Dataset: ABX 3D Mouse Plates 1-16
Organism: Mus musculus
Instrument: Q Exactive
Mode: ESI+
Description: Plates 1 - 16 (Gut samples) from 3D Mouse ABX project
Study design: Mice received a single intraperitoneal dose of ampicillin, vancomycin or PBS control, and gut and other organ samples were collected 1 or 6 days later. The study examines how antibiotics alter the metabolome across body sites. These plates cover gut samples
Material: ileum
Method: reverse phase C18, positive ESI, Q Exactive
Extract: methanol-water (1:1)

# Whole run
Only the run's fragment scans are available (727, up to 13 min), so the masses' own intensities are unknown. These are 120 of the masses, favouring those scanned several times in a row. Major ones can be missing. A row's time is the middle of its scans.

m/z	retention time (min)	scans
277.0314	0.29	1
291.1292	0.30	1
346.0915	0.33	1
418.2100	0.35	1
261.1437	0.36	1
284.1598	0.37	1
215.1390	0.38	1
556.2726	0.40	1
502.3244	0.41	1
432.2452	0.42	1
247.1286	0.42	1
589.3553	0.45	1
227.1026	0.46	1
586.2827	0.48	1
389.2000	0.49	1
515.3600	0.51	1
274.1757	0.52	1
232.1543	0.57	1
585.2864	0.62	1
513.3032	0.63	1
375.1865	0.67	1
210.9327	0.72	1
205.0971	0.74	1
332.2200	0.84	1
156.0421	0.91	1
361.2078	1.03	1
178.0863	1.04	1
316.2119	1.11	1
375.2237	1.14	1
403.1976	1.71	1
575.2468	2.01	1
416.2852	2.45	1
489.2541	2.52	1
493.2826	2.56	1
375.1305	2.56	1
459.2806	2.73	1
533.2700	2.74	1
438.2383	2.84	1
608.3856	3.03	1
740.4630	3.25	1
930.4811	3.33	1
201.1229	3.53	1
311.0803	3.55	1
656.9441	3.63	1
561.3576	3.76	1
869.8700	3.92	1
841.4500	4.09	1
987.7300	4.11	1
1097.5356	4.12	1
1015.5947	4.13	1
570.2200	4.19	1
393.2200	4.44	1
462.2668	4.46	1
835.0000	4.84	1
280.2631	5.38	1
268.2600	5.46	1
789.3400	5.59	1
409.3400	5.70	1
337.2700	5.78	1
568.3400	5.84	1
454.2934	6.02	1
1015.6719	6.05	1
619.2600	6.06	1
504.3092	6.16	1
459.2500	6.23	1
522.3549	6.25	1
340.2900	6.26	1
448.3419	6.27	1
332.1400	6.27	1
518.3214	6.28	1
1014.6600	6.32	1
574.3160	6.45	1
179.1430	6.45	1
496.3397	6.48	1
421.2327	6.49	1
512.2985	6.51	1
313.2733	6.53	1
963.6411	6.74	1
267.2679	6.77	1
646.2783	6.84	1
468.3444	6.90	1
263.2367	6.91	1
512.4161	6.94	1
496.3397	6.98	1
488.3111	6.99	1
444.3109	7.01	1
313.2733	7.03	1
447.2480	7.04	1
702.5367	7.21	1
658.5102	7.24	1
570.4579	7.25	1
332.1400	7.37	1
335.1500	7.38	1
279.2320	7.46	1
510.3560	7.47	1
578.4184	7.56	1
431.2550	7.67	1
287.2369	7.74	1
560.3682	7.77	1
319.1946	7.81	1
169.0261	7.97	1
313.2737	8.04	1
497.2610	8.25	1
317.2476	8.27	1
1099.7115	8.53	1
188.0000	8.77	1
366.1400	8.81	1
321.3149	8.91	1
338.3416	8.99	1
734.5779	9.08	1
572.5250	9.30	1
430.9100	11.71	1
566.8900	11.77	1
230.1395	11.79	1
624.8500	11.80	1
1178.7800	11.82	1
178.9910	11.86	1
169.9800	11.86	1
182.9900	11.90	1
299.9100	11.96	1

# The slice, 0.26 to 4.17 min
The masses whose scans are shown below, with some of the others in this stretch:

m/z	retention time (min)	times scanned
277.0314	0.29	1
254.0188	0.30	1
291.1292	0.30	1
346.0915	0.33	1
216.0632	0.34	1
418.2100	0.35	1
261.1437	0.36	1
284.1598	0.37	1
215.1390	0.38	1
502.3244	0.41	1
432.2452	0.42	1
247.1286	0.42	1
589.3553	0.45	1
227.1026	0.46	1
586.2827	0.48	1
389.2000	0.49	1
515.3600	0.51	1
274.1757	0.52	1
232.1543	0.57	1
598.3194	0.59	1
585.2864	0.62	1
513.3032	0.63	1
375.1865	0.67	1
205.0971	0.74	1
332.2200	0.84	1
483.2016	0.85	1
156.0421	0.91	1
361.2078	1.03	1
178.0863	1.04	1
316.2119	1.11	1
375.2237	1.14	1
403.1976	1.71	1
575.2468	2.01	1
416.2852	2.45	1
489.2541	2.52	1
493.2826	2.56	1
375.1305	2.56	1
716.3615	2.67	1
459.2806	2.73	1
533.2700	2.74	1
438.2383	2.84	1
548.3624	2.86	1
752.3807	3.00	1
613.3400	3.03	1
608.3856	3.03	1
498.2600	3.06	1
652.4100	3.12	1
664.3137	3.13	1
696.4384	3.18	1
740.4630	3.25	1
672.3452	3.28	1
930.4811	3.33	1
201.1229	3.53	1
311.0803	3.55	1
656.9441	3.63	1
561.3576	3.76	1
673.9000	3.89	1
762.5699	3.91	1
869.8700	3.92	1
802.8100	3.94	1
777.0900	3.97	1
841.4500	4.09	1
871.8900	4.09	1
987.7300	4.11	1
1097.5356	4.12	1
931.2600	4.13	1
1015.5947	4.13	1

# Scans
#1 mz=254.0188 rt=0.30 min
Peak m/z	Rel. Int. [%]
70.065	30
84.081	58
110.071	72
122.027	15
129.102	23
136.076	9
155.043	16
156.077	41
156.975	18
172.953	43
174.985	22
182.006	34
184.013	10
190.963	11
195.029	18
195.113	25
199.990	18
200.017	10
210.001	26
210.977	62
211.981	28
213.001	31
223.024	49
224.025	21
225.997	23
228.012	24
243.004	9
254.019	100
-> Not annotated.

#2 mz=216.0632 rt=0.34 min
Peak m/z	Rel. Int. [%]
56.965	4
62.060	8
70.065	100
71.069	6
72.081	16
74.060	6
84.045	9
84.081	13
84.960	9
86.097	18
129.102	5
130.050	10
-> Tentatively glycerol-3-phosphoethanolamine, NCCOP(=O)(O)OCC(O)CO (C5H14NO6P, [M+H]+). Another ion of the same compound would help confirm this. Confidence 0.69.
Fragment ions: m/z 130.050 C5H8NO3+; m/z 86.097 C5H12N+; m/z 84.081 C5H10N+; m/z 84.045 C4H6NO+; m/z 74.060 C3H8NO+; m/z 72.081 C4H10N+; m/z 70.065 C4H8N+; m/z 62.060 C2H8NO+

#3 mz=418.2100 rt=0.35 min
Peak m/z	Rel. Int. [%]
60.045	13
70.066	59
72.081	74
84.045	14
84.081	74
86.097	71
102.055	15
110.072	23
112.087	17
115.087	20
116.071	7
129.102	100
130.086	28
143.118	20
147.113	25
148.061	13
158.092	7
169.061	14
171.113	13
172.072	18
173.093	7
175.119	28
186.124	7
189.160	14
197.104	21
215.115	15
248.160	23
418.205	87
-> Low-mass fragments fit 173.093 C7H13N2O3+, 172.072 C6H10N3O3+, 171.113 C8H15N2O2+, 169.061 C7H9N2O3+, 158.092 C6H12N3O2+, 147.113 C6H15N2O2+, 143.118 C7H15N2O+, 130.086 C6H12NO2+, 129.102 C6H13N2O+, 116.071 C5H10NO2+, 115.087 C5H11N2O+, 112.087 C5H10N3+, 110.072 C5H8N3+, 102.055 C4H8NO2+, 86.097 C5H12N+, 84.081 C5H10N+, 84.045 C4H6NO+, 72.081 C4H10N+, 70.066 C4H8N+, 60.045 C2H6NO+. Commonly read as 110.072 (histidine immonium), 86.097 (leucine or isoleucine immonium), 84.081 (lysine or pipecolate immonium), though other structures fit.

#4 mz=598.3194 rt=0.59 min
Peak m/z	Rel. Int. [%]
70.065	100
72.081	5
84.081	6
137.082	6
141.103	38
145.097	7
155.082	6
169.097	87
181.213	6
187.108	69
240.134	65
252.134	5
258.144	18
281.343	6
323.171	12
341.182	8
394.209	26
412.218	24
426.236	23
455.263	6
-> Ion C26H44N7O9+, likely [M+H]+ of C26H43N7O9; structure open. Confidence 0.89. Likely class: Polypeptides.
Fragment ions: m/z 394.209 C18H28N5O5+; m/z 258.144 C11H20N3O4+; m/z 252.134 C12H18N3O3+; m/z 240.134 C11H18N3O3+; m/z 187.108 C8H15N2O3+; m/z 169.097 C8H13N2O2+; m/z 155.082 C7H11N2O2+; m/z 145.097 C6H13N2O2+; m/z 141.103 C7H13N2O+; m/z 137.082 C6H9N4+; m/z 84.081 C5H10N+; m/z 72.081 C4H10N+; m/z 70.065 C4H8N+

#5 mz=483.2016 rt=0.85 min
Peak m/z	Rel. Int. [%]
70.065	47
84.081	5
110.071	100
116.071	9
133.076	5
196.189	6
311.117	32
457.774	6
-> Ion C20H31N6O6S+, likely [M+H]+ of C20H30N6O6S; structure open. Confidence 0.90. Likely class: Carboxylic acids and derivatives. A better scan would help confirm this.
Possible structures for C20H30N6O6S [M+H]+ (probability): CSCCC(NC(C)=O)C(=O)NC(Cc1cnc[nH]1)C(=O)N1CCCC1C(=O)NCC(=O)O (in silico) 19%; none of these 81%
Fragment ions: m/z 311.117 C13H19N4O3S+; m/z 133.076 C8H9N2+; m/z 116.071 C5H10NO2+; m/z 110.071 C5H8N3+; m/z 84.081 C5H10N+; m/z 70.065 C4H8N+

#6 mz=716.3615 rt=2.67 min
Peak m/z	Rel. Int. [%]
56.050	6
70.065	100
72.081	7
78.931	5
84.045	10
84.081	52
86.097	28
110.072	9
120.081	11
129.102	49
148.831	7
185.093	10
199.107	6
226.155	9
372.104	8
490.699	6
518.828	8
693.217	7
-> Best ion formula, uncertain: C34H50N7O10+. Confidence 0.59.
Fragment ions: m/z 372.104 C14H18N3O9+; m/z 226.155 C11H20N3O2+; m/z 185.093 C8H13N2O3+; m/z 129.102 C6H13N2O+; m/z 120.081 C8H10N+; m/z 110.072 C5H8N3+; m/z 86.097 C5H12N+; m/z 84.081 C5H10N+; m/z 84.045 C4H6NO+; m/z 72.081 C4H10N+; m/z 70.065 C4H8N+; m/z 56.050 C3H6N+

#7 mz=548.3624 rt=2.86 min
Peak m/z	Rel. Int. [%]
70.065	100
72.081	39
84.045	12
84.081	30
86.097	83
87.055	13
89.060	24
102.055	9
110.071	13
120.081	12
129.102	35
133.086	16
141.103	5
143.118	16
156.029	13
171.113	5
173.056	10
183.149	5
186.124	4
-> Ion formula C24H54NO12+; adduct and structure open. Confidence 0.92. Likely class: Organooxygen compounds. A better scan would help confirm this.
Fragment ions: m/z 156.029 C6H6NO4+; m/z 133.086 C6H13O3+; m/z 89.060 C4H9O2+

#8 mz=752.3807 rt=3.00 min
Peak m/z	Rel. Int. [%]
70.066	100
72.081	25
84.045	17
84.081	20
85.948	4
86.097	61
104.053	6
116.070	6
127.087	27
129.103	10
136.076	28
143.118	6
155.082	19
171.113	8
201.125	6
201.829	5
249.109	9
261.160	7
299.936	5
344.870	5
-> Best ion formula, uncertain: C32H55N7NaO12+. Another ion of the same compound would help confirm this. Confidence 0.66.
Fragment ions: m/z 261.160 C15H21N2O2+; m/z 249.109 C9H17N2O6+; m/z 201.125 C12H18NaO+; m/z 171.113 C8H15N2O2+; m/z 155.082 C7H11N2O2+; m/z 143.118 C7H15N2O+; m/z 136.076 C8H10NO+; m/z 129.103 C6H13N2O+; m/z 127.087 C6H11N2O+; m/z 116.070 C5H10NO2+; m/z 86.097 C5H12N+; m/z 84.081 C5H10N+; m/z 84.045 C4H6NO+; m/z 72.081 C4H10N+; m/z 70.066 C4H8N+

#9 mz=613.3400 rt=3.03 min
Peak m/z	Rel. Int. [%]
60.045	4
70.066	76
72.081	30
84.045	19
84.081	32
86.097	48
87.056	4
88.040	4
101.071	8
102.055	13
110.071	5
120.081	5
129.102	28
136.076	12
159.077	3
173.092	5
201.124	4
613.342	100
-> Low-mass fragments fit 173.092 C7H13N2O3+, 136.076 C8H10NO+, 129.102 C6H13N2O+, 120.081 C8H10N+, 110.071 C5H8N3+, 102.055 C4H8NO2+, 101.071 C4H9N2O+, 87.056 C3H7N2O+, 86.097 C5H12N+, 84.081 C5H10N+, 84.045 C4H6NO+, 72.081 C4H10N+, 70.066 C4H8N+, 60.045 C2H6NO+. Commonly read as 136.076 (tyrosine immonium), 86.097 (leucine or isoleucine immonium), 84.081 (lysine or pipecolate immonium), though other structures fit.

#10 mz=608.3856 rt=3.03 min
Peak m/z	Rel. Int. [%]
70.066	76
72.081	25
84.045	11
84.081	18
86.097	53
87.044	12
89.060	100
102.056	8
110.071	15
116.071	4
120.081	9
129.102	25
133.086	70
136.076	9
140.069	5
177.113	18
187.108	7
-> Best ion formula, uncertain: C26H58NO14+. Confidence 0.78.
Fragment ions: m/z 177.113 C8H17O4+; m/z 133.086 C6H13O3+; m/z 89.060 C4H9O2+; m/z 87.044 C4H7O2+

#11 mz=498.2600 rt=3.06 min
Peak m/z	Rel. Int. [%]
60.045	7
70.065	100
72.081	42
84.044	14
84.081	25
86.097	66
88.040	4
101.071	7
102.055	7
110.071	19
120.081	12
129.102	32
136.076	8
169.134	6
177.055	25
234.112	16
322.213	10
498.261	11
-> [M+H]+ of C27H35N3O6; a weak lead is Di-feruloyl-spermidine, COc1cc(C=CC(=O)NCCCCNCCCNC(=O)C=Cc2ccc(O)c(OC)c2)ccc1O or something close to it. A better scan would help confirm this. Confidence 0.66.
Possible structures for C27H35N3O6 [M+H]+ (probability): Di-feruloyl-spermidine, COc1cc(C=CC(=O)NCCCCNCCCNC(=O)C=Cc2ccc(O)c(OC)c2)ccc1O 26%; COc1cc(C=CC(=O)NCCCN(CCCCN)C(=O)C=Cc2ccc(O)c(OC)c2)ccc1O 9%; COc1cc(C=CC(=O)NCCCCN(CCCN)C(=O)C=Cc2ccc(O)c(OC)c2)ccc1O 7%; none of these 58%
Fragment ions: m/z 498.261 C27H36N3O6+ (precursor); m/z 322.213 C17H28N3O3+; m/z 234.112 C13H16NO3+; m/z 177.055 C10H9O3+; m/z 169.134 C9H17N2O+; m/z 136.076 C8H10NO+; m/z 129.102 C6H13N2O+; m/z 120.081 C8H10N+; m/z 110.071 C5H8N3+; m/z 102.055 C4H8NO2+; m/z 101.071 C4H9N2O+; m/z 88.040 C3H6NO2+; m/z 86.097 C5H12N+; m/z 84.081 C5H10N+; m/z 84.044 C4H6NO+; m/z 72.081 C4H10N+; m/z 70.065 C4H8N+; m/z 60.045 C2H6NO+

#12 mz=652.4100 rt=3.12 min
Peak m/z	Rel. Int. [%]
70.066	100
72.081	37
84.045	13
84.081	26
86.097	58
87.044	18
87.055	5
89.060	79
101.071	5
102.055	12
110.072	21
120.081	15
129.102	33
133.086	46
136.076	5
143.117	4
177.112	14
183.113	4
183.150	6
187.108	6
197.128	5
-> Best ion formula, uncertain: C28H62NO15+. Another ion of the same compound would help confirm this. Confidence 0.66.
Fragment ions: m/z 177.112 C8H17O4+; m/z 133.086 C6H13O3+; m/z 89.060 C4H9O2+; m/z 87.044 C4H7O2+

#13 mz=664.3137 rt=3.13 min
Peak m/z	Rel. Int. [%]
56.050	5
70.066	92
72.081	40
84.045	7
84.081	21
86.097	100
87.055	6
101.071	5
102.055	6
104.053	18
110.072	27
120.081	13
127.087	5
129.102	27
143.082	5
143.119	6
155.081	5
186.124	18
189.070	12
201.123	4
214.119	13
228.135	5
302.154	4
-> Ion C27H50N7O8S2+, likely [M+H]+ of C27H49N7O8S2; structure open. Confidence 0.87. Likely class: Carboxylic acids and derivatives.
Possible structures for C27H49N7O8S2 [M+H]+ (probability): CCC(C)C(NC(=O)CNC(=O)C(N)CCSC)C(=O)NC(CC(N)=O)C(=O)NC(C(=O)NC(CCSC)C(=O)O)C(C)C (in silico) 12%; none of these 88%
Fragment ions: m/z 228.135 C10H18N3O3+; m/z 214.119 C9H16N3O3+; m/z 201.123 C9H17N2O3+; m/z 186.124 C8H16N3O2+; m/z 155.081 C7H11N2O2+; m/z 143.119 C7H15N2O+; m/z 143.082 C6H11N2O2+; m/z 129.102 C6H13N2O+; m/z 127.087 C6H11N2O+; m/z 120.081 C8H10N+; m/z 110.072 C5H8N3+; m/z 104.053 C4H10NS+; m/z 102.055 C4H8NO2+; m/z 101.071 C4H9N2O+; m/z 87.055 C3H7N2O+; m/z 86.097 C5H12N+; m/z 84.081 C5H10N+; m/z 84.045 C4H6NO+; m/z 72.081 C4H10N+; m/z 70.066 C4H8N+; m/z 56.050 C3H6N+

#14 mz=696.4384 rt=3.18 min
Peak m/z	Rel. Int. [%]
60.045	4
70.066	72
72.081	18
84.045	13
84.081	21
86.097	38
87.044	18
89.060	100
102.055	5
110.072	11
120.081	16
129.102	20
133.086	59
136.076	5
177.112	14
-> Best ion formula, uncertain: C30H66NO16+. Confidence 0.67.
Fragment ions: m/z 177.112 C8H17O4+; m/z 133.086 C6H13O3+; m/z 89.060 C4H9O2+; m/z 87.044 C4H7O2+

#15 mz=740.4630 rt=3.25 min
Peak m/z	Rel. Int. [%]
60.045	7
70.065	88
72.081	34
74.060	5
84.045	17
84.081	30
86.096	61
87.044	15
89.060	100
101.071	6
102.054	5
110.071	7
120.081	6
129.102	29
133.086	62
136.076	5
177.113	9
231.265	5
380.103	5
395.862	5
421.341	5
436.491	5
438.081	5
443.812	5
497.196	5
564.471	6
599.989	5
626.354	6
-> Best ion formula, uncertain: C32H70NO17+. A better scan would help confirm this. Confidence 0.78.
Fragment ions: m/z 380.103 C10H22NO14+; m/z 177.113 C8H17O4+; m/z 133.086 C6H13O3+; m/z 89.060 C4H9O2+; m/z 87.044 C4H7O2+

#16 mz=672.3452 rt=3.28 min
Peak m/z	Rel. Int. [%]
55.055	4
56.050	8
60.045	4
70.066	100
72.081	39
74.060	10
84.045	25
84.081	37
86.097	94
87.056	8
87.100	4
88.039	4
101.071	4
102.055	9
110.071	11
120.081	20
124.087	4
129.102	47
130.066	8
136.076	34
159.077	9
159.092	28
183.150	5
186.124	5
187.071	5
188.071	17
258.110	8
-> Low-mass fragments fit 159.092 C10H11N2+, 159.077 C6H11N2O3+, 136.076 C8H10NO+, 130.066 C9H8N+, 129.102 C6H13N2O+, 120.081 C8H10N+, 110.071 C5H8N3+, 102.055 C4H8NO2+, 87.056 C3H7N2O+, 86.097 C5H12N+, 84.081 C5H10N+, 84.045 C4H6NO+, 74.060 C3H8NO+, 72.081 C4H10N+, 70.066 C4H8N+, 56.050 C3H6N+. Commonly read as 159.092 (tryptophan immonium), 136.076 (tyrosine immonium), 120.081 (phenylalanine immonium), though other structures fit.

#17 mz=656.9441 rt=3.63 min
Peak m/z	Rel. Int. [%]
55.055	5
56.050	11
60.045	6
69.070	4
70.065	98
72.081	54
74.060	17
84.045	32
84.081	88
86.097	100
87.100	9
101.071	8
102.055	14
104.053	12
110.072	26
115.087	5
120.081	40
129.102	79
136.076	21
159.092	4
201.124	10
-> Low-mass fragments fit 136.076 C8H10NO+, 129.102 C6H13N2O+, 120.081 C8H10N+, 110.072 C5H8N3+, 102.055 C4H8NO2+, 101.071 C4H9N2O+, 86.097 C5H12N+, 84.081 C5H10N+, 84.045 C4H6NO+, 74.060 C3H8NO+, 72.081 C4H10N+, 70.065 C4H8N+, 60.045 C2H6NO+, 56.050 C3H6N+. Commonly read as 136.076 (tyrosine immonium), 120.081 (phenylalanine immonium), 110.072 (histidine immonium), though other structures fit.

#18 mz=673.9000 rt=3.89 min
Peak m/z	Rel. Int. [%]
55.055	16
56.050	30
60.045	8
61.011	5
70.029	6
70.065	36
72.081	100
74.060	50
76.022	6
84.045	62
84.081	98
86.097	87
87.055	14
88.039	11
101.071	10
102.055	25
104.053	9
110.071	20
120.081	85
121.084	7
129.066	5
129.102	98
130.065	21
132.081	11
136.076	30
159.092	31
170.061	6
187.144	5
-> Low-mass fragments fit 159.092 C10H11N2+, 136.076 C8H10NO+, 132.081 C9H10N+, 130.065 C9H8N+, 129.102 C6H13N2O+, 129.066 C5H9N2O2+, 120.081 C8H10N+, 110.071 C5H8N3+, 102.055 C4H8NO2+, 101.071 C4H9N2O+, 88.039 C3H6NO2+, 87.055 C3H7N2O+, 86.097 C5H12N+, 84.081 C5H10N+, 84.045 C4H6NO+, 74.060 C3H8NO+, 72.081 C4H10N+, 70.065 C4H8N+, 70.029 C3H4NO+, 60.045 C2H6NO+, 56.050 C3H6N+, 55.055 C4H7+. Commonly read as 159.092 (tryptophan immonium), 136.076 (tyrosine immonium), 130.065 (indole methylene), though other structures fit.

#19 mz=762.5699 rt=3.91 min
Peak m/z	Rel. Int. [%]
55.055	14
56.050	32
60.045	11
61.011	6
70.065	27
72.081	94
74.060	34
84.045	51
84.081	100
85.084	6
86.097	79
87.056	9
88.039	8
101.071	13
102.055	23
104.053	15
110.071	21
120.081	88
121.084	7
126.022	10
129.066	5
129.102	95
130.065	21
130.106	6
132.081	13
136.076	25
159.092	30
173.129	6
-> Low-mass fragments fit 173.129 C8H17N2O2+, 159.092 C10H11N2+, 136.076 C8H10NO+, 132.081 C9H10N+, 130.065 C9H8N+, 129.102 C6H13N2O+, 129.066 C5H9N2O2+, 120.081 C8H10N+, 110.071 C5H8N3+, 102.055 C4H8NO2+, 101.071 C4H9N2O+, 88.039 C3H6NO2+, 87.056 C3H7N2O+, 86.097 C5H12N+, 84.081 C5H10N+, 84.045 C4H6NO+, 74.060 C3H8NO+, 72.081 C4H10N+, 70.065 C4H8N+, 60.045 C2H6NO+, 56.050 C3H6N+, 55.055 C4H7+. Commonly read as 159.092 (tryptophan immonium), 136.076 (tyrosine immonium), 130.065 (indole methylene), though other structures fit.

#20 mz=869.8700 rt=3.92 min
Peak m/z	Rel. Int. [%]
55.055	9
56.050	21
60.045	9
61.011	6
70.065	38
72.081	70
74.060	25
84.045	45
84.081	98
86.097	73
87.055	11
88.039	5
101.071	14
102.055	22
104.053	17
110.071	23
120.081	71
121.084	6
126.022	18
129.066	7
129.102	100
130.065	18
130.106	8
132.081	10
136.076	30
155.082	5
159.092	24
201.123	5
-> Low-mass fragments fit 159.092 C10H11N2+, 136.076 C8H10NO+, 132.081 C9H10N+, 130.065 C9H8N+, 129.102 C6H13N2O+, 129.066 C5H9N2O2+, 120.081 C8H10N+, 110.071 C5H8N3+, 102.055 C4H8NO2+, 101.071 C4H9N2O+, 88.039 C3H6NO2+, 87.055 C3H7N2O+, 86.097 C5H12N+, 84.081 C5H10N+, 84.045 C4H6NO+, 74.060 C3H8NO+, 72.081 C4H10N+, 70.065 C4H8N+, 60.045 C2H6NO+, 56.050 C3H6N+, 55.055 C4H7+. Commonly read as 159.092 (tryptophan immonium), 136.076 (tyrosine immonium), 130.065 (indole methylene), though other structures fit.

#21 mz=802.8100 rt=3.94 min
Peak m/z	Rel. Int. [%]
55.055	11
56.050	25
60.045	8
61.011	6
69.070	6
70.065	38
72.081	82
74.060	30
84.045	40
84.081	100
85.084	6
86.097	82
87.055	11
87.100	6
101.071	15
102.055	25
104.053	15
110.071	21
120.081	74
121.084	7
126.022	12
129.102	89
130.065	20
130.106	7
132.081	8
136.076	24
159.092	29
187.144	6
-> Low-mass fragments fit 159.092 C10H11N2+, 136.076 C8H10NO+, 132.081 C9H10N+, 130.065 C9H8N+, 129.102 C6H13N2O+, 120.081 C8H10N+, 110.071 C5H8N3+, 102.055 C4H8NO2+, 101.071 C4H9N2O+, 87.055 C3H7N2O+, 86.097 C5H12N+, 84.081 C5H10N+, 84.045 C4H6NO+, 74.060 C3H8NO+, 72.081 C4H10N+, 70.065 C4H8N+, 69.070 C5H9+, 60.045 C2H6NO+, 56.050 C3H6N+, 55.055 C4H7+. Commonly read as 159.092 (tryptophan immonium), 136.076 (tyrosine immonium), 130.065 (indole methylene), though other structures fit.

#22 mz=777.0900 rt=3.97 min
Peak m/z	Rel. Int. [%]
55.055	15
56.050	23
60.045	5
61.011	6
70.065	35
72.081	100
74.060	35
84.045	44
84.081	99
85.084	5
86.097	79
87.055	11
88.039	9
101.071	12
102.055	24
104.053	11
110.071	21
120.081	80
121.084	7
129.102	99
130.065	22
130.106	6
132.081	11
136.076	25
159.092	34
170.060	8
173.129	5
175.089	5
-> Low-mass fragments fit 173.129 C8H17N2O2+, 159.092 C10H11N2+, 136.076 C8H10NO+, 132.081 C9H10N+, 130.065 C9H8N+, 129.102 C6H13N2O+, 120.081 C8H10N+, 110.071 C5H8N3+, 102.055 C4H8NO2+, 101.071 C4H9N2O+, 88.039 C3H6NO2+, 87.055 C3H7N2O+, 86.097 C5H12N+, 84.081 C5H10N+, 84.045 C4H6NO+, 74.060 C3H8NO+, 72.081 C4H10N+, 70.065 C4H8N+, 56.050 C3H6N+, 55.055 C4H7+. Commonly read as 159.092 (tryptophan immonium), 136.076 (tyrosine immonium), 130.065 (indole methylene), though other structures fit.

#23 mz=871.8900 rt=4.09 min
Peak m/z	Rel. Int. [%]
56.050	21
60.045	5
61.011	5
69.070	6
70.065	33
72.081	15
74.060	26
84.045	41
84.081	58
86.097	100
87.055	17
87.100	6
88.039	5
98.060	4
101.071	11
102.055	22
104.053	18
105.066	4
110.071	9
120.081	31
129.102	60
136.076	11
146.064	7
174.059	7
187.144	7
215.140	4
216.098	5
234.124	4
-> Low-mass fragments fit 136.076 C8H10NO+, 129.102 C6H13N2O+, 120.081 C8H10N+, 110.071 C5H8N3+, 102.055 C4H8NO2+, 101.071 C4H9N2O+, 87.055 C3H7N2O+, 86.097 C5H12N+, 84.081 C5H10N+, 84.045 C4H6NO+, 74.060 C3H8NO+, 72.081 C4H10N+, 70.065 C4H8N+, 69.070 C5H9+, 60.045 C2H6NO+, 56.050 C3H6N+. Commonly read as 120.081 (phenylalanine immonium), 86.097 (leucine or isoleucine immonium), 84.081 (lysine or pipecolate immonium), though other structures fit.

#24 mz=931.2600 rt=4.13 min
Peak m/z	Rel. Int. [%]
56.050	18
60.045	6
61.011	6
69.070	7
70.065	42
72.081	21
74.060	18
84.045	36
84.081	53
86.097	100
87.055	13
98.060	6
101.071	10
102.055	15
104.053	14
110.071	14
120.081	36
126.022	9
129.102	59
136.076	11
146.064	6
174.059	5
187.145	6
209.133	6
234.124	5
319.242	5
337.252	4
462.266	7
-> Low-mass fragments fit 136.076 C8H10NO+, 129.102 C6H13N2O+, 120.081 C8H10N+, 110.071 C5H8N3+, 102.055 C4H8NO2+, 101.071 C4H9N2O+, 98.060 C5H8NO+, 87.055 C3H7N2O+, 86.097 C5H12N+, 84.081 C5H10N+, 84.045 C4H6NO+, 74.060 C3H8NO+, 72.081 C4H10N+, 70.065 C4H8N+, 69.070 C5H9+, 60.045 C2H6NO+, 56.050 C3H6N+. Commonly read as 120.081 (phenylalanine immonium), 86.097 (leucine or isoleucine immonium), 84.081 (lysine or pipecolate immonium), though other structures fit.

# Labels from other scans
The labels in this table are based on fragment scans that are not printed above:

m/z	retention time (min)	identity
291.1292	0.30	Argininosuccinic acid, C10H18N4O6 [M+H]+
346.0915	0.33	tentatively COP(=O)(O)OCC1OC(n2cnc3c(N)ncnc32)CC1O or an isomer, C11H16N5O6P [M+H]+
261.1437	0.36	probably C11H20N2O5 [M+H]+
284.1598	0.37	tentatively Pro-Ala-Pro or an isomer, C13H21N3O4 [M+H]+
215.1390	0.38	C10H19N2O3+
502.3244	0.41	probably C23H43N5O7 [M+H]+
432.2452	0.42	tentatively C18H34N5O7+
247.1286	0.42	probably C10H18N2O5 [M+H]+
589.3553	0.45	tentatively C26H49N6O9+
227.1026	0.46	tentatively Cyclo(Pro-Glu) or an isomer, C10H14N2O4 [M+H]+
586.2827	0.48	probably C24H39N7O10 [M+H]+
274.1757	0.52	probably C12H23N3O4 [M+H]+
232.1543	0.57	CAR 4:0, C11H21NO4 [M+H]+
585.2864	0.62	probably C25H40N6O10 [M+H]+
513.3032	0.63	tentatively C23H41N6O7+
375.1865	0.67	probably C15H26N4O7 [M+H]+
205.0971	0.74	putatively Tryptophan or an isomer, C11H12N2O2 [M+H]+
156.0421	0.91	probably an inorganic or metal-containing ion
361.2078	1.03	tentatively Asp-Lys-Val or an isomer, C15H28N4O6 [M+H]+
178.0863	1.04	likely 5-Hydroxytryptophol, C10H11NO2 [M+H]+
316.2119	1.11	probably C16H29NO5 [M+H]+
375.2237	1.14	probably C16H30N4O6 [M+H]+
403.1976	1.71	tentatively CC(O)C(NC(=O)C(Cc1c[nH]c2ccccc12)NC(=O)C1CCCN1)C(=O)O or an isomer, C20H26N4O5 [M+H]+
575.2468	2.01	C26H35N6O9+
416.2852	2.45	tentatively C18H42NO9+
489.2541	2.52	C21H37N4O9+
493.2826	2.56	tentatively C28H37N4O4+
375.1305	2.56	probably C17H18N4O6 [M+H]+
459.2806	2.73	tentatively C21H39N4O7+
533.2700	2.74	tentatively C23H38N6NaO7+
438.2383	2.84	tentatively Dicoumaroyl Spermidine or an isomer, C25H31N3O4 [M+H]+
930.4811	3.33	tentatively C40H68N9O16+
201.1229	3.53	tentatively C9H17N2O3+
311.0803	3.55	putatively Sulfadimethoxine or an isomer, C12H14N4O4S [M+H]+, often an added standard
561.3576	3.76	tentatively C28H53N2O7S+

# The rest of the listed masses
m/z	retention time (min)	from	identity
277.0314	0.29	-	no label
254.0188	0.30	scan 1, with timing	probably [M+K]+ of the molecule that gives 216.0632 (tentatively glycerol-3-phosphoethanolamine)
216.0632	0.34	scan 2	tentatively glycerol-3-phosphoethanolamine, C5H14NO6P [M+H]+
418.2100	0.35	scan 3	no label
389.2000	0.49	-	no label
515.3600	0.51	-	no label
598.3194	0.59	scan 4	probably C26H43N7O9 [M+H]+
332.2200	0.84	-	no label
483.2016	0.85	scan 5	probably C20H30N6O6S [M+H]+
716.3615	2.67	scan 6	tentatively C34H50N7O10+
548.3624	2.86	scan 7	probably C24H54NO12+
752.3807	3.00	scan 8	tentatively C32H55N7NaO12+
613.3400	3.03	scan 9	no label
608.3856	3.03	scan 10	tentatively C26H58NO14+, in a PEG-type series, so probably a contaminant
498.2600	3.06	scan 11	tentatively Di-feruloyl-spermidine or an isomer, C27H35N3O6 [M+H]+
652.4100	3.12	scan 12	tentatively C28H62NO15+, in a PEG-type series, so probably a contaminant
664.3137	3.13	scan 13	probably C27H49N7O8S2 [M+H]+
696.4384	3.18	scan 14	tentatively C30H66NO16+, in a PEG-type series, so probably a contaminant
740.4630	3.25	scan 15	tentatively C32H70NO17+, in a PEG-type series, so probably a contaminant
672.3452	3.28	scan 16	no label
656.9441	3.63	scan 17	no label
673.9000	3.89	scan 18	no label
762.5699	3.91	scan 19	no label
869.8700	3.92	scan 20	no label
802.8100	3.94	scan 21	no label
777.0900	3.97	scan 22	no label
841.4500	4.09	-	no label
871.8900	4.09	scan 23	no label
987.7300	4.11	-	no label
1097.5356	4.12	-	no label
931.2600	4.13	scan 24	no label
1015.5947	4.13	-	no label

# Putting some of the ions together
- At 0.34 min, 2 masses probably come from one molecule, tentatively glycerol-3-phosphoethanolamine (C5H14NO6P): 216.0632 [M+H]+ and 254.0188 [M+K]+.